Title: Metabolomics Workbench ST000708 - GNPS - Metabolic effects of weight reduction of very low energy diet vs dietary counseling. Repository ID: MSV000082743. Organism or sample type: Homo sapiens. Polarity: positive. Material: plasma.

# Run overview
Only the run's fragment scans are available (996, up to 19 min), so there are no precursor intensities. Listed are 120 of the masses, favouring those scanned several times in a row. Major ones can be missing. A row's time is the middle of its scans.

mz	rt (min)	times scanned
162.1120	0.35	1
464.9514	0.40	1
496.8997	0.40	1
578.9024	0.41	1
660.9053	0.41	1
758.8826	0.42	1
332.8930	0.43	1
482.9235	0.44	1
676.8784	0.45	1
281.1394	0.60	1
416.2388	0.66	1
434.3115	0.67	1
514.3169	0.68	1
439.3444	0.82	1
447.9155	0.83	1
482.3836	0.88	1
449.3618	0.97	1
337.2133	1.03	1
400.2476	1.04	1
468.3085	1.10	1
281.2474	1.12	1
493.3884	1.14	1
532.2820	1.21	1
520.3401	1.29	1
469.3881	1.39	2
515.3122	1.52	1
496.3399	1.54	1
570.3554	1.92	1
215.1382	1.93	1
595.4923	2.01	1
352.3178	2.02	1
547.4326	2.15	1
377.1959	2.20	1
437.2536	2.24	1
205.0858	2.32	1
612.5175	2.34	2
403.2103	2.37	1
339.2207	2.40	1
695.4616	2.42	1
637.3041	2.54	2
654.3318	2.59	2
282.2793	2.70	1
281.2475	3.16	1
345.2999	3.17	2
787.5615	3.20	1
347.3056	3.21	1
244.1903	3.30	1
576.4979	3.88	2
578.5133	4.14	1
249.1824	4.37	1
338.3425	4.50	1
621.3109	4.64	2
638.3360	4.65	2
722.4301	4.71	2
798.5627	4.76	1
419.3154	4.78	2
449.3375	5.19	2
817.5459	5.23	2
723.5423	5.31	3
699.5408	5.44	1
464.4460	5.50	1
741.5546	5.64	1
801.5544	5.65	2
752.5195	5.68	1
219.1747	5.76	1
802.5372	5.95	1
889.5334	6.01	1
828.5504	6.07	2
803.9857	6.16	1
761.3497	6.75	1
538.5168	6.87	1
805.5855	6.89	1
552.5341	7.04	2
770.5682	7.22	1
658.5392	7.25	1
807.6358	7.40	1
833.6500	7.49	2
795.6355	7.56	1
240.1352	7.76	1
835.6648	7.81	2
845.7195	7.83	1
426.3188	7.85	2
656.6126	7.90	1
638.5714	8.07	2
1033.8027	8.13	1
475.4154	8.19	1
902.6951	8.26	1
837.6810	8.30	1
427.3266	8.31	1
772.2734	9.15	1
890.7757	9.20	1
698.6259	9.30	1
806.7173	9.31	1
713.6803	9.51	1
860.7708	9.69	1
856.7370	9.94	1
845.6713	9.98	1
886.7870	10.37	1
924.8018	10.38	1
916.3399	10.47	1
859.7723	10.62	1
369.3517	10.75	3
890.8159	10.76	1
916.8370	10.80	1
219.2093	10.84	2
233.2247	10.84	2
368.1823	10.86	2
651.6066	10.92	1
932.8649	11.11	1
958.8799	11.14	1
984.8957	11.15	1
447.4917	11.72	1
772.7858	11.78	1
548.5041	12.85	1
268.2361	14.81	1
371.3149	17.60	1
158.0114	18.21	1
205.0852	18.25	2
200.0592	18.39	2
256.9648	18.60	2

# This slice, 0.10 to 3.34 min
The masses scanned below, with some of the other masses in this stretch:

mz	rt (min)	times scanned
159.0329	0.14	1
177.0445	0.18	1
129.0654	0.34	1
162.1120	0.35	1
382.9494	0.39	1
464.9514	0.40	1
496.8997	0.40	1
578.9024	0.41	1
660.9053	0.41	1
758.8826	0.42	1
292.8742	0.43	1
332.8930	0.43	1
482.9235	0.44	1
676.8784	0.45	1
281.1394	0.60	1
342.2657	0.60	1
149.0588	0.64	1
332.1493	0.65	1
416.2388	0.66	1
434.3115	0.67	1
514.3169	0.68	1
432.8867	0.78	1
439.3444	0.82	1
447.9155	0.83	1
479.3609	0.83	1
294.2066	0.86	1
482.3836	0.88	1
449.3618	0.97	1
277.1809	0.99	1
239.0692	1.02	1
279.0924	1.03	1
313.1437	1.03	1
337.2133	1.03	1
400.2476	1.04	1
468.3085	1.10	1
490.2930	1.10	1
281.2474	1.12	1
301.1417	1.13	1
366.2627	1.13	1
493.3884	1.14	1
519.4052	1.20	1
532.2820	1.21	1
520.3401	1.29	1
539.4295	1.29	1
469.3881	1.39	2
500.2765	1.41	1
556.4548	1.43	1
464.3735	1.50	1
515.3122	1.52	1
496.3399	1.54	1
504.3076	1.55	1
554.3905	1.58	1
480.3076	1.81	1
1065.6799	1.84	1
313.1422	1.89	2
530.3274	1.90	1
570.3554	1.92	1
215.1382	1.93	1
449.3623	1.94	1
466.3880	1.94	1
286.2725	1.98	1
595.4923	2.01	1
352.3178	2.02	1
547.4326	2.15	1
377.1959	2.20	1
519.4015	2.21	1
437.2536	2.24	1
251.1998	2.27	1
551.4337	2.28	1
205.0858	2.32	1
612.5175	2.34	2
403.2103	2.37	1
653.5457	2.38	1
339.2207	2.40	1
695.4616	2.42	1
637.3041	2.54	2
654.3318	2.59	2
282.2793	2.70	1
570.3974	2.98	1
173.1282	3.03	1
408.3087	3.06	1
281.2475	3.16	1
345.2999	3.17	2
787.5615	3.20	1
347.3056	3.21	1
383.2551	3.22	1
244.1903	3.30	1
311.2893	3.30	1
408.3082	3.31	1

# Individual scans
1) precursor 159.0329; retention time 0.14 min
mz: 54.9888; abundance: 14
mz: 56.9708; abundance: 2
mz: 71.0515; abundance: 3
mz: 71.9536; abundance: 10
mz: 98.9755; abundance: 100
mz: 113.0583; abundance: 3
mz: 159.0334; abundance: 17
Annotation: Likely inorganic or metal-containing ion. (p = 0.80)

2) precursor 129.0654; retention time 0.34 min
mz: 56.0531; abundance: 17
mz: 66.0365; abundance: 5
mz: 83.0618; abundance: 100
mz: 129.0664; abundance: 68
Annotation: Best ion formula, uncertain: C5H9N2O2+. The call may need more than this one scan.

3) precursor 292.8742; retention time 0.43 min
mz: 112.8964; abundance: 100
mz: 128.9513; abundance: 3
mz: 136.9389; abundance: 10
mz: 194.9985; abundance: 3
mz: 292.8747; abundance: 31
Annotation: Likely salt cluster ion: C2H6O6ClPNaK2+. (p = 0.95)

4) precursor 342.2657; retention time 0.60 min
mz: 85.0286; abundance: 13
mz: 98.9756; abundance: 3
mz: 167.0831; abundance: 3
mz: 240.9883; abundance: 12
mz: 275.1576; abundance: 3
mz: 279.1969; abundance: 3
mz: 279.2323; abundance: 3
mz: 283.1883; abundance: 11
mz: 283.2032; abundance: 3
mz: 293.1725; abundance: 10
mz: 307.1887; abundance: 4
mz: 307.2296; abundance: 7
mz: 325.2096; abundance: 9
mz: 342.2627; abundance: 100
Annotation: acylcarnitine; CAR 12:1; C19H35NO4; [M+H]+. Double-bond position and branching are not determined.
Peaks: m/z 342.2627 precursor; m/z 279.2323 C18H31O2+ (CH5NO2 lost); m/z 279.1969 C17H27O3+; m/z 85.0286 C4H5O2+

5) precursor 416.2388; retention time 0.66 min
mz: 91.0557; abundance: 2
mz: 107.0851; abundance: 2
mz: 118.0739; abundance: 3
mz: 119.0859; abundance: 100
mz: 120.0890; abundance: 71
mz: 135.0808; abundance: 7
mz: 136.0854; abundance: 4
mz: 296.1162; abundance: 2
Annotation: Small ions: 135.0808 C9H11O+, 119.0859 C9H11+. Tentative formulas, best first: C19H34N3O7+ 0.17. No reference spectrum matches.

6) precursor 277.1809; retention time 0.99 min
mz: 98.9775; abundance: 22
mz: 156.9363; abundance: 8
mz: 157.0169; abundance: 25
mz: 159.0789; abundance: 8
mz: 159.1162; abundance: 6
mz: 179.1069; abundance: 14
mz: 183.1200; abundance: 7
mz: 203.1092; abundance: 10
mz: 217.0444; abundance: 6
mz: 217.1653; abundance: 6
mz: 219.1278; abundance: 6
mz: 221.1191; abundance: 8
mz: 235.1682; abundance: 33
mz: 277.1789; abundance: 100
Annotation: Mass differences fit C4H8 to 221.1191. Small ions: 159.1162 C12H15+. No confident formula. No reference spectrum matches.

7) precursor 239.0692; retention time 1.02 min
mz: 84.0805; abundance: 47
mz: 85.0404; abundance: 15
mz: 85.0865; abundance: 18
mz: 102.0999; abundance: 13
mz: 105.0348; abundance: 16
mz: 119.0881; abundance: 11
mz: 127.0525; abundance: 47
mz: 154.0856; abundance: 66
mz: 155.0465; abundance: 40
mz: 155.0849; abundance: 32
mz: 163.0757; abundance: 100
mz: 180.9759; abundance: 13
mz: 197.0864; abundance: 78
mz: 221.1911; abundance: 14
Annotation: Small ions: 155.0849 C12H11+, 85.0404 C3H5N2O+, 84.0805 C5H10N+. Possible markers: 84.0805 (lysine or pipecolate immonium). No confident formula. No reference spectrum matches.

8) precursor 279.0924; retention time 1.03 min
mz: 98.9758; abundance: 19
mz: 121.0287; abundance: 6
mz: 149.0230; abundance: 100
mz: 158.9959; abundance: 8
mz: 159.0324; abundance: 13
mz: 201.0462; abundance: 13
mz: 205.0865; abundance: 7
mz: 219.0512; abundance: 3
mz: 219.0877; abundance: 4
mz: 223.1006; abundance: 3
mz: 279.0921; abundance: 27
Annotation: Composition C18H16OP+; not identified further. Some main peaks are unassigned, so the spectrum may be mixed.

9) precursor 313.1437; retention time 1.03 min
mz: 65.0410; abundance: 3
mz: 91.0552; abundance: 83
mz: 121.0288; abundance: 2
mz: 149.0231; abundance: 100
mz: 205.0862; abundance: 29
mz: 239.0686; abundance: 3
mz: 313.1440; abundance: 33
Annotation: Likely Benzyl butyl phthalate, CCCCOC(=O)c1ccccc1C(=O)OCc1ccccc1 or a close isomer (C19H20O4, [M+H]+). (p = 0.81). Likely class: Benzene and substituted derivatives.
Ranked candidates for C19H20O4 [M+H]+: Benzyl butyl phthalate, CCCCOC(=O)c1ccccc1C(=O)OCc1ccccc1: 45%; other: 55%
Peaks: m/z 313.1440 precursor; m/z 205.0862 C12H13O3+; m/z 149.0231 C8H5O3+; m/z 91.0552 C7H7+

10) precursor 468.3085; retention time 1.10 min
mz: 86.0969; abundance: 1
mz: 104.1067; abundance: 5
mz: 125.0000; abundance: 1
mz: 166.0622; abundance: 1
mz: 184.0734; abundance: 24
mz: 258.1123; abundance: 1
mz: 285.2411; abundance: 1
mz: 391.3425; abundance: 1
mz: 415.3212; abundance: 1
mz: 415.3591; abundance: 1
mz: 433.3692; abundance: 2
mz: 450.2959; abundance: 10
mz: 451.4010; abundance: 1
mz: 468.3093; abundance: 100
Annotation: LPC 14:0, C22H46NO7P, [M+H]+; lysophosphatidylcholine by its class-specific fragments.
Peaks: m/z 468.3093 precursor; m/z 450.2959 C22H45NO6P+ (H2O lost); m/z 285.2411 C17H33O3+; m/z 184.0734 C5H15NO4P+; m/z 125.0000 C2H6O4P+; m/z 104.1067 C5H14NO+; m/z 86.0969 C5H12N+

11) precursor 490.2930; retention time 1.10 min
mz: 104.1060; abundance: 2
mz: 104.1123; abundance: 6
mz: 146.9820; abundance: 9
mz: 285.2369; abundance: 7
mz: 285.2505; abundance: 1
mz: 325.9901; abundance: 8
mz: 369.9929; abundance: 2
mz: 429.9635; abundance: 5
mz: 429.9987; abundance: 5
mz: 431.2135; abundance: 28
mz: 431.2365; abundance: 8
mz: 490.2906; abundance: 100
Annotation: Best ion formula, uncertain: C22H46NNaO7P+. This ion alone may not settle the call.

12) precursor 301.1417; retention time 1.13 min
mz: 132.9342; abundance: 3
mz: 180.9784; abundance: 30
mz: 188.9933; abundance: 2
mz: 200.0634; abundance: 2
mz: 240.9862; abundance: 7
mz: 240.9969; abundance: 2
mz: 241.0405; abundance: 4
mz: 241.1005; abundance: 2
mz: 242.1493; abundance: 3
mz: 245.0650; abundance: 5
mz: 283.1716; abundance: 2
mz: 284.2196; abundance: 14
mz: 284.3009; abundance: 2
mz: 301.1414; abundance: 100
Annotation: Composition C16H22NaO4+; not identified further. This ion alone may not settle the call.

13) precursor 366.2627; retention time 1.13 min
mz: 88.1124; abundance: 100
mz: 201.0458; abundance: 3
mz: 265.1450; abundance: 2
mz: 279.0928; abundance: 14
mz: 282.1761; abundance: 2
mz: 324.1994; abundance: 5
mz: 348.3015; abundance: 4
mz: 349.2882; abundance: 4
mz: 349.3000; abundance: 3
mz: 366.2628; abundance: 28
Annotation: Small ions: 88.1124 C5H14N+. Tentative formulas, best first: C21H36NO4+ 0.36. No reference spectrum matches.

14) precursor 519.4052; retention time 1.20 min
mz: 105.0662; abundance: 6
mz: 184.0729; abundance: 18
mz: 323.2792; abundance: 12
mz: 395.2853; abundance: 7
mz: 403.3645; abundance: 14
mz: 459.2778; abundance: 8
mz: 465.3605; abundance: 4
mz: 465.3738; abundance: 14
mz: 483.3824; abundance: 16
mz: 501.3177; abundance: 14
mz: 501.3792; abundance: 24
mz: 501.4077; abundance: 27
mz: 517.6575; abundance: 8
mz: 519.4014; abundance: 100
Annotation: Mass differences fit 2 H2O to 483.3824, 3 H2O to 465.3738. No confident formula. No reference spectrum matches.

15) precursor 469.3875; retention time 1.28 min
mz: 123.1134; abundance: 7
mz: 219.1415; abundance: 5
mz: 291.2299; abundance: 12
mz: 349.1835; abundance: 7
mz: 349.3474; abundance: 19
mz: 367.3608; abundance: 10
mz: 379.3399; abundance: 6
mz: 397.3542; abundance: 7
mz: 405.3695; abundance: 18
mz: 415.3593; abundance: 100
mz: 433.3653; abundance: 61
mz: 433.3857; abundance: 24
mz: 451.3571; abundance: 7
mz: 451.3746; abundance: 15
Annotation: Mass differences fit 2 H2O to 433.3653. No confident formula. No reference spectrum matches.

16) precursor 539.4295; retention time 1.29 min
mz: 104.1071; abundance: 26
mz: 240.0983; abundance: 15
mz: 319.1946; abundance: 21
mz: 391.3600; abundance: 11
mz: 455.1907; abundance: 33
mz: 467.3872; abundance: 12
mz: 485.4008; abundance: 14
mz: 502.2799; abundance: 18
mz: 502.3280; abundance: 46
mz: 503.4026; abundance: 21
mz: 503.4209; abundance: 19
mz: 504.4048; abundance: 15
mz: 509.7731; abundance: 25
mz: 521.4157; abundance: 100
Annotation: Best ion formula, uncertain: C32H59O6+. A better scan would help confirm this.

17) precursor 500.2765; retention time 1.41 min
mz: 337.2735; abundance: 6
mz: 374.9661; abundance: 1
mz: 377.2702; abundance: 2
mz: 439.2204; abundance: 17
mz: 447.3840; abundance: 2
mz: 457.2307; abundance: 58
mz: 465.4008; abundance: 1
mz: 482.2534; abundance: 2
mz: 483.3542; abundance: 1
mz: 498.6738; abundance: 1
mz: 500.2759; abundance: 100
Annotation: Likely the lipid LPE 18:2 (C23H44NO7P, [M+Na]+). A better scan would help confirm this. (p = 0.85).
Peaks: m/z 500.2759 precursor; m/z 457.2307 C21H39NaO7P+ (C2H5N lost); m/z 439.2204 C21H37NaO6P+ (C2H7NO lost); m/z 337.2735 C21H37O3+

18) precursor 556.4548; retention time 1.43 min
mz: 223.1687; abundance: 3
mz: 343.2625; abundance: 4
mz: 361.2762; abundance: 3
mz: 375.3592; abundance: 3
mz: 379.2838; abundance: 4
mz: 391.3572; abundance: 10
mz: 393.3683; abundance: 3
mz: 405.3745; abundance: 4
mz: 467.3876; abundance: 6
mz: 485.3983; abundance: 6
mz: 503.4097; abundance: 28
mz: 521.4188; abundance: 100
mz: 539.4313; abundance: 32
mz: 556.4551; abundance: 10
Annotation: Best ion formula, uncertain: C32H62NO6+. (p = 0.59).
Ranked candidates for C32H58O6 [M+NH4]+: 13,20-dioxodotriacontanedioic acid, O=C(O)CCCCCCCCCCCC(=O)CCCCCCC(=O)CCCCCCCCCCCC(=O)O: 34%; other: 66%
Peaks: m/z 556.4551 precursor; m/z 539.4313 C32H59O6+ (NH3 lost); m/z 521.4188 C32H57O5+ (H2O + NH3 lost); m/z 503.4097 C32H55O4+ (2 H2O + NH3 lost); m/z 485.3983 C32H53O3+; m/z 467.3876 C32H51O2+; m/z 405.3745 C27H49O2+; m/z 391.3572 C26H47O2+

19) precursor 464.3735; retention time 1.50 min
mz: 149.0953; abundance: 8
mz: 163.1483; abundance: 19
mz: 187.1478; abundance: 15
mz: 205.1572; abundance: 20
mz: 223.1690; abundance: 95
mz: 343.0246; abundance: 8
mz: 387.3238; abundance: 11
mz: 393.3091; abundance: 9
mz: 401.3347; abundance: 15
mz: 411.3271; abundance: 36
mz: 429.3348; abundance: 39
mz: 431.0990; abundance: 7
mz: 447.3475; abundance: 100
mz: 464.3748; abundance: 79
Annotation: Best ion formula, uncertain: C28H50NO4+. (p = 0.81).
Peaks: m/z 464.3748 precursor; m/z 447.3475 C28H47O4+ (NH3 lost); m/z 429.3348 C28H45O3+ (H2O + NH3 lost); m/z 411.3271 C28H43O2+ (2 H2O + NH3 lost); m/z 387.3238 C26H43O2+ (C2H7NO2 lost); m/z 223.1690 C14H23O2+; m/z 187.1478 C14H19+; m/z 163.1483 C12H19+; m/z 149.0953 C10H13O+

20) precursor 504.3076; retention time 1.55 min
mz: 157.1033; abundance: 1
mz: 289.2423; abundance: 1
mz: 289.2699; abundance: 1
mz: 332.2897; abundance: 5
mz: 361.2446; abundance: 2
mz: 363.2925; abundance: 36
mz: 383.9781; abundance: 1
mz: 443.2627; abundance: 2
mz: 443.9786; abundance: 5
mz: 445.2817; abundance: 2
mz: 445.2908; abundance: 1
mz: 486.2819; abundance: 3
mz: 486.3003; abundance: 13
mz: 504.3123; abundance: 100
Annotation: Lipid: LPE 20:3 (C25H46NO7P, [M+H]+). Double-bond position and branching are not determined.
Peaks: m/z 504.3123 precursor; m/z 486.3003 C25H45NO6P+ (H2O lost)

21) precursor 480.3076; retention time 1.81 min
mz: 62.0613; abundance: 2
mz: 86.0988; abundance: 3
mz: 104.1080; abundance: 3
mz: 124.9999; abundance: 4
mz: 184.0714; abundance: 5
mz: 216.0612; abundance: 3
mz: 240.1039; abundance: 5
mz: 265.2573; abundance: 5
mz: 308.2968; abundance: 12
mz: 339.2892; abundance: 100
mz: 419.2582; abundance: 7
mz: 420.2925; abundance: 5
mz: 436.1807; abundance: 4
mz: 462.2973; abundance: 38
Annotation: Composition C23H47NO7P+; not identified further. (p = 1.00). Likely class: Glycerophospholipids.
Peaks: m/z 462.2973 C23H45NO6P+ (H2O lost); m/z 419.2582 C21H40O6P+ (C2H7NO lost); m/z 339.2892 C21H39O3+

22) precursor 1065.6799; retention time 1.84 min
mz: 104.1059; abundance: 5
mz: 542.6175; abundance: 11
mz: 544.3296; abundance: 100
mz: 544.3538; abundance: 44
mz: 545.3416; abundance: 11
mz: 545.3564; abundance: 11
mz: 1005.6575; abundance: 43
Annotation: Best ion formula, uncertain: C52H104N2NaO14P2+. This ion alone may not settle the call.

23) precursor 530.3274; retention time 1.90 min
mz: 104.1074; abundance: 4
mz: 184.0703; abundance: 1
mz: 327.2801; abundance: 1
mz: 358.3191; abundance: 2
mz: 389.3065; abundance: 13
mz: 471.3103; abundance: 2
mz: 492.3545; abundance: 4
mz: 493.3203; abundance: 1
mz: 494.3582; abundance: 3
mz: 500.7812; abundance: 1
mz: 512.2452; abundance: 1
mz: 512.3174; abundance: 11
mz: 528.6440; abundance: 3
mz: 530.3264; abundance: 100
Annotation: Best ion formula, uncertain: C27H49NO7P+. A better scan would help confirm this.

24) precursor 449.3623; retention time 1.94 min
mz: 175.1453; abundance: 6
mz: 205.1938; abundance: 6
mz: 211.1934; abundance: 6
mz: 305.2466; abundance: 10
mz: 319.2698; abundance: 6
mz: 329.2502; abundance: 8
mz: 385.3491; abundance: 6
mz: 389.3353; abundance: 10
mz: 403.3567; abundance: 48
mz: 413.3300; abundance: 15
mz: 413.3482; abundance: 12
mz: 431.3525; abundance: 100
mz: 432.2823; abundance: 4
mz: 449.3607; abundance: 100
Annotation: Composition C28H49O4+; not identified further. (p = 0.95).
Peaks: m/z 449.3607 precursor; m/z 431.3525 C28H47O3+ (H2O lost); m/z 403.3567 C27H47O2+ (CH2O2 lost); m/z 305.2466 C20H33O2+

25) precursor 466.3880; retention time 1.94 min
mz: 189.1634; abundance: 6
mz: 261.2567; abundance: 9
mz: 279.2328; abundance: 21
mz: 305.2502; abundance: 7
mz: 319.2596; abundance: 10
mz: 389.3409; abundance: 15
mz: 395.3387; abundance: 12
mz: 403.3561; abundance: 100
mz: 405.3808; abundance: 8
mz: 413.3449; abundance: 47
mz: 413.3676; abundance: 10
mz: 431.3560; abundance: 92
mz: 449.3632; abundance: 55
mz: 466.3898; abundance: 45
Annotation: A weak lead: FA 28:4;O2, C28H48O4, [M+NH4]+. (p = 0.57).
Peaks: m/z 466.3898 precursor; m/z 449.3632 C28H49O4+ (NH3 lost); m/z 413.3676 C28H47NO+•; m/z 403.3561 C27H47O2+ (CH5NO2 lost); m/z 389.3409 C26H45O2+ (C2H7NO2 lost); m/z 279.2328 C18H31O2+; m/z 261.2567 C19H33+; m/z 189.1634 C14H21+

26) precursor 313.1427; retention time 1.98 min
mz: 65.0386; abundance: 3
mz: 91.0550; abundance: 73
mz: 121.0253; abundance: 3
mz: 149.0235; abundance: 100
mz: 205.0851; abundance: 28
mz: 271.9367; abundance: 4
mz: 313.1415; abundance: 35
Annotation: Composition C19H21O4+; not identified further. (p = 1.00). Likely class: Benzene and substituted derivatives.
Peaks: m/z 313.1415 precursor; m/z 205.0851 C12H13O3+; m/z 149.0235 C8H5O3+; m/z 91.0550 C7H7+

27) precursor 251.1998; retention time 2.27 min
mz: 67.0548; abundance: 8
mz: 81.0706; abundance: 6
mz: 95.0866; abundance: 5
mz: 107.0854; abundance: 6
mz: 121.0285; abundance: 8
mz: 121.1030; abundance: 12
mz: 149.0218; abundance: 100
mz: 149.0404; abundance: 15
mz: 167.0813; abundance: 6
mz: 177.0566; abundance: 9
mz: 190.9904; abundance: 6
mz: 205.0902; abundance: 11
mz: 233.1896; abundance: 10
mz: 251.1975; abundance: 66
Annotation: Small ions: 107.0854 C8H11+, 81.0706 C6H9+, 67.0548 C5H7+. No confident formula. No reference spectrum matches.

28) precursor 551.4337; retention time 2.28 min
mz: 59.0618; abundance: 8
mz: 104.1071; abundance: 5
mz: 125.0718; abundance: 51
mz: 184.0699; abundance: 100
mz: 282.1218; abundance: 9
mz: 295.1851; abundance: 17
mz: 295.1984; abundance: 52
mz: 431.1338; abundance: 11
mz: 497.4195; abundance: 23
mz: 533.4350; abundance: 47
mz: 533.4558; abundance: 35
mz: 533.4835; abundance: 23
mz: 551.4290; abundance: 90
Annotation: Small ions: 125.0718 C6H9N2O+, 104.1071 C5H14NO+. No confident formula. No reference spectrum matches.

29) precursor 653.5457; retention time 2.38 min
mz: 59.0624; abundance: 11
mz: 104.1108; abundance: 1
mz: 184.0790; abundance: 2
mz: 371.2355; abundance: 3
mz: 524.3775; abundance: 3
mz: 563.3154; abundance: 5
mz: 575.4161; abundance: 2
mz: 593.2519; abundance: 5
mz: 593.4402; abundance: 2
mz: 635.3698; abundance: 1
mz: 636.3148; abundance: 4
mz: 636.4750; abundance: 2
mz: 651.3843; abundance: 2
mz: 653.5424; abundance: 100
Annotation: Composition C38H73N2O6+; not identified further. This ion alone may not settle the call.

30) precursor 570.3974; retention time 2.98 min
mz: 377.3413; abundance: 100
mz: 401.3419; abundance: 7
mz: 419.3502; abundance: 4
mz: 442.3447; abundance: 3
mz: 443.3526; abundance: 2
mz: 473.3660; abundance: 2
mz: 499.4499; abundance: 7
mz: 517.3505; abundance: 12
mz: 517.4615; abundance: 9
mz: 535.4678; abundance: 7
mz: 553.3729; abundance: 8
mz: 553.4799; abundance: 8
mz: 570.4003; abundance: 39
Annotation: [M+NH4]+ of C31H52O8; a weak lead is CCCCCCCCCCCCCCCCCCCc1cc(O)cc(OC2OC(C(=O)O)C(O)C(O)C2O)c1 or something close to it. (p = 0.68).
Peaks: m/z 570.4003 precursor; m/z 553.3729 C31H53O8+ (NH3 lost); m/z 517.3505 C31H49O6+ (2 H2O + NH3 lost); m/z 401.3419 C27H45O2+; m/z 377.3413 C25H45O2+

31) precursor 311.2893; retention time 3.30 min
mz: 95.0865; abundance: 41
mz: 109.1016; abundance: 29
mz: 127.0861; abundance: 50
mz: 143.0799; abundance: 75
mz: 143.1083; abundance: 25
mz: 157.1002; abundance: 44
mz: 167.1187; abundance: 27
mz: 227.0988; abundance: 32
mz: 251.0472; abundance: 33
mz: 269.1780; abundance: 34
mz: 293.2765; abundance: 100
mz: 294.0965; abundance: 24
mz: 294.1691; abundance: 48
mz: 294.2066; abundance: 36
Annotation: Small ions: 109.1016 C8H13+. No confident formula. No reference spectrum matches.

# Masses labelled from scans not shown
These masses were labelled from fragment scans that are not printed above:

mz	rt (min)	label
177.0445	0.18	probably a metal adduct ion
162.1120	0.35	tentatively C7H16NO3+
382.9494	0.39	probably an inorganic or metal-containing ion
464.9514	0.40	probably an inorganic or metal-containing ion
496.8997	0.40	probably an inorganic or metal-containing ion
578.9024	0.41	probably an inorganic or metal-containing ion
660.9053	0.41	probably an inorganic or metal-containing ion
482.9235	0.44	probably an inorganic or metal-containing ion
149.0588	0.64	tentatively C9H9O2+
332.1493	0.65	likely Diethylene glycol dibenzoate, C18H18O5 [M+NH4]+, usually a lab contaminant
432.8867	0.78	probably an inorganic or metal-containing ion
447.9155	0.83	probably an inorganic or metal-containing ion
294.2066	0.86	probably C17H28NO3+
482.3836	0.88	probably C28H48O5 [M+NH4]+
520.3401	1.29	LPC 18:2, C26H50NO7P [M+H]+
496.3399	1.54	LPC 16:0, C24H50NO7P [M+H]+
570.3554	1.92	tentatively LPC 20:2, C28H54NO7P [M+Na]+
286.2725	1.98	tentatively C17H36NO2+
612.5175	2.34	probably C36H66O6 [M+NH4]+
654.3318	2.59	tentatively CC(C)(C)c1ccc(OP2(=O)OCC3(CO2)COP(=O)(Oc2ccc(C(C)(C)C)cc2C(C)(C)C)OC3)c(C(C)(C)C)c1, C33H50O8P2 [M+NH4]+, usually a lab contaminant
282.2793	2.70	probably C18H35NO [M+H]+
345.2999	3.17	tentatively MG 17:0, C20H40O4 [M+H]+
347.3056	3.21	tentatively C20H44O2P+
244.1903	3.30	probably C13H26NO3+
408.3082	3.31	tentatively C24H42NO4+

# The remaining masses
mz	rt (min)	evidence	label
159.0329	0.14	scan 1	probably an inorganic or metal-containing ion
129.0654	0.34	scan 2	tentatively C5H9N2O2+
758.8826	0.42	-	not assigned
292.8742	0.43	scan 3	probably a salt cluster ion
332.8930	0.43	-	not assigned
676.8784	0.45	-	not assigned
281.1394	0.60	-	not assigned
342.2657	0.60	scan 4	CAR 12:1, C19H35NO4 [M+H]+
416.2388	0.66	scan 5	not assigned
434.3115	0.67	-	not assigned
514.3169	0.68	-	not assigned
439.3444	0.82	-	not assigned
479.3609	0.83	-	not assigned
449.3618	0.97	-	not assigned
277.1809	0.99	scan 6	not assigned
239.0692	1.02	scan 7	not assigned
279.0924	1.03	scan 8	probably C18H16OP+ (the spectrum may be mixed)
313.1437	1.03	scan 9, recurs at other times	likely Benzyl butyl phthalate or an isomer, C19H20O4 [M+H]+, usually a lab contaminant (perhaps background, or a peak's tail)
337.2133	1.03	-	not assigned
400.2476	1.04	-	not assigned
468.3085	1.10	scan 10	LPC 14:0, C22H46NO7P [M+H]+
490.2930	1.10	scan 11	tentatively C22H46NNaO7P+
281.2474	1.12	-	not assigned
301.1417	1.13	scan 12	probably C16H22NaO4+
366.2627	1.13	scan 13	not assigned
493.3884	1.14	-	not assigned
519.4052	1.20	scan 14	not assigned
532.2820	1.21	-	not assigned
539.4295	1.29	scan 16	tentatively C32H59O6+
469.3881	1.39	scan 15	not assigned
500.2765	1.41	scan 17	likely LPE 18:2, C23H44NO7P [M+Na]+
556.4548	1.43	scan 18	tentatively C32H62NO6+
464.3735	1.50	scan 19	tentatively C28H50NO4+
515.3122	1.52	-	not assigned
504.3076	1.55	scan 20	LPE 20:3, C25H46NO7P [M+H]+
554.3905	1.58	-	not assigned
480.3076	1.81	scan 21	C23H47NO7P+
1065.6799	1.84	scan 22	tentatively C52H104N2NaO14P2+
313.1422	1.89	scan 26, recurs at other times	C19H21O4+ (perhaps background, or a peak's tail)
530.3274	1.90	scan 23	tentatively C27H49NO7P+
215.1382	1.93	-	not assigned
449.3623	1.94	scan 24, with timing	probably [M+H]+ of the molecule that gives 466.3880 (tentatively FA 28:4;O2)
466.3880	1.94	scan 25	tentatively FA 28:4;O2, C28H48O4 [M+NH4]+
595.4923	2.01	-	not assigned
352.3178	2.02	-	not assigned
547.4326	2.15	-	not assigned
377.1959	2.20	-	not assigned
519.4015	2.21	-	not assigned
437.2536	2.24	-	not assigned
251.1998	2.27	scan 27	not assigned
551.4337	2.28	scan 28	not assigned
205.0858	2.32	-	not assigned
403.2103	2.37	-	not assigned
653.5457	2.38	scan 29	probably C38H73N2O6+
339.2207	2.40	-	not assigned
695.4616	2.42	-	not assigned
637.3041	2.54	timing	probably [M+H]+ of the molecule that gives 654.3318 (C33H50O8P2), usually a lab contaminant
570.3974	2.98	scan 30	tentatively CCCCCCCCCCCCCCCCCCCc1cc(O)cc(OC2OC(C(=O)O)C(O)C(O)C2O)c1 or an isomer, C31H52O8 [M+NH4]+
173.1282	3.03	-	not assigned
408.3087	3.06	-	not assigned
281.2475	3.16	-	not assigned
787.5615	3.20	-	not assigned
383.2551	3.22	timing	probably [M+K]+ of the molecule that gives 345.2999 (tentatively MG 17:0)
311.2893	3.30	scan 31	not assigned

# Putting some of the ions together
- At 1.94 min, 2 masses probably come from one molecule, tentatively FA 28:4;O2 (C28H48O4): 466.3880 [M+NH4]+ and 449.3623 [M+H]+.
- At 2.59 min, 2 masses probably come from one molecule, tentatively CC(C)(C)c1ccc(OP2(=O)OCC3(CO2)COP(=O)(Oc2ccc(C(C)(C)C)cc2C(C)(C)C)OC3)c(C(C)(C)C)c1 (C33H50O8P2), usually a lab contaminant: 654.3318 [M+NH4]+ and 637.3041 [M+H]+.
- At 3.17 min, 2 masses probably come from one molecule, tentatively MG 17:0 (C20H40O4): 345.2999 [M+H]+ and 383.2551 [M+K]+.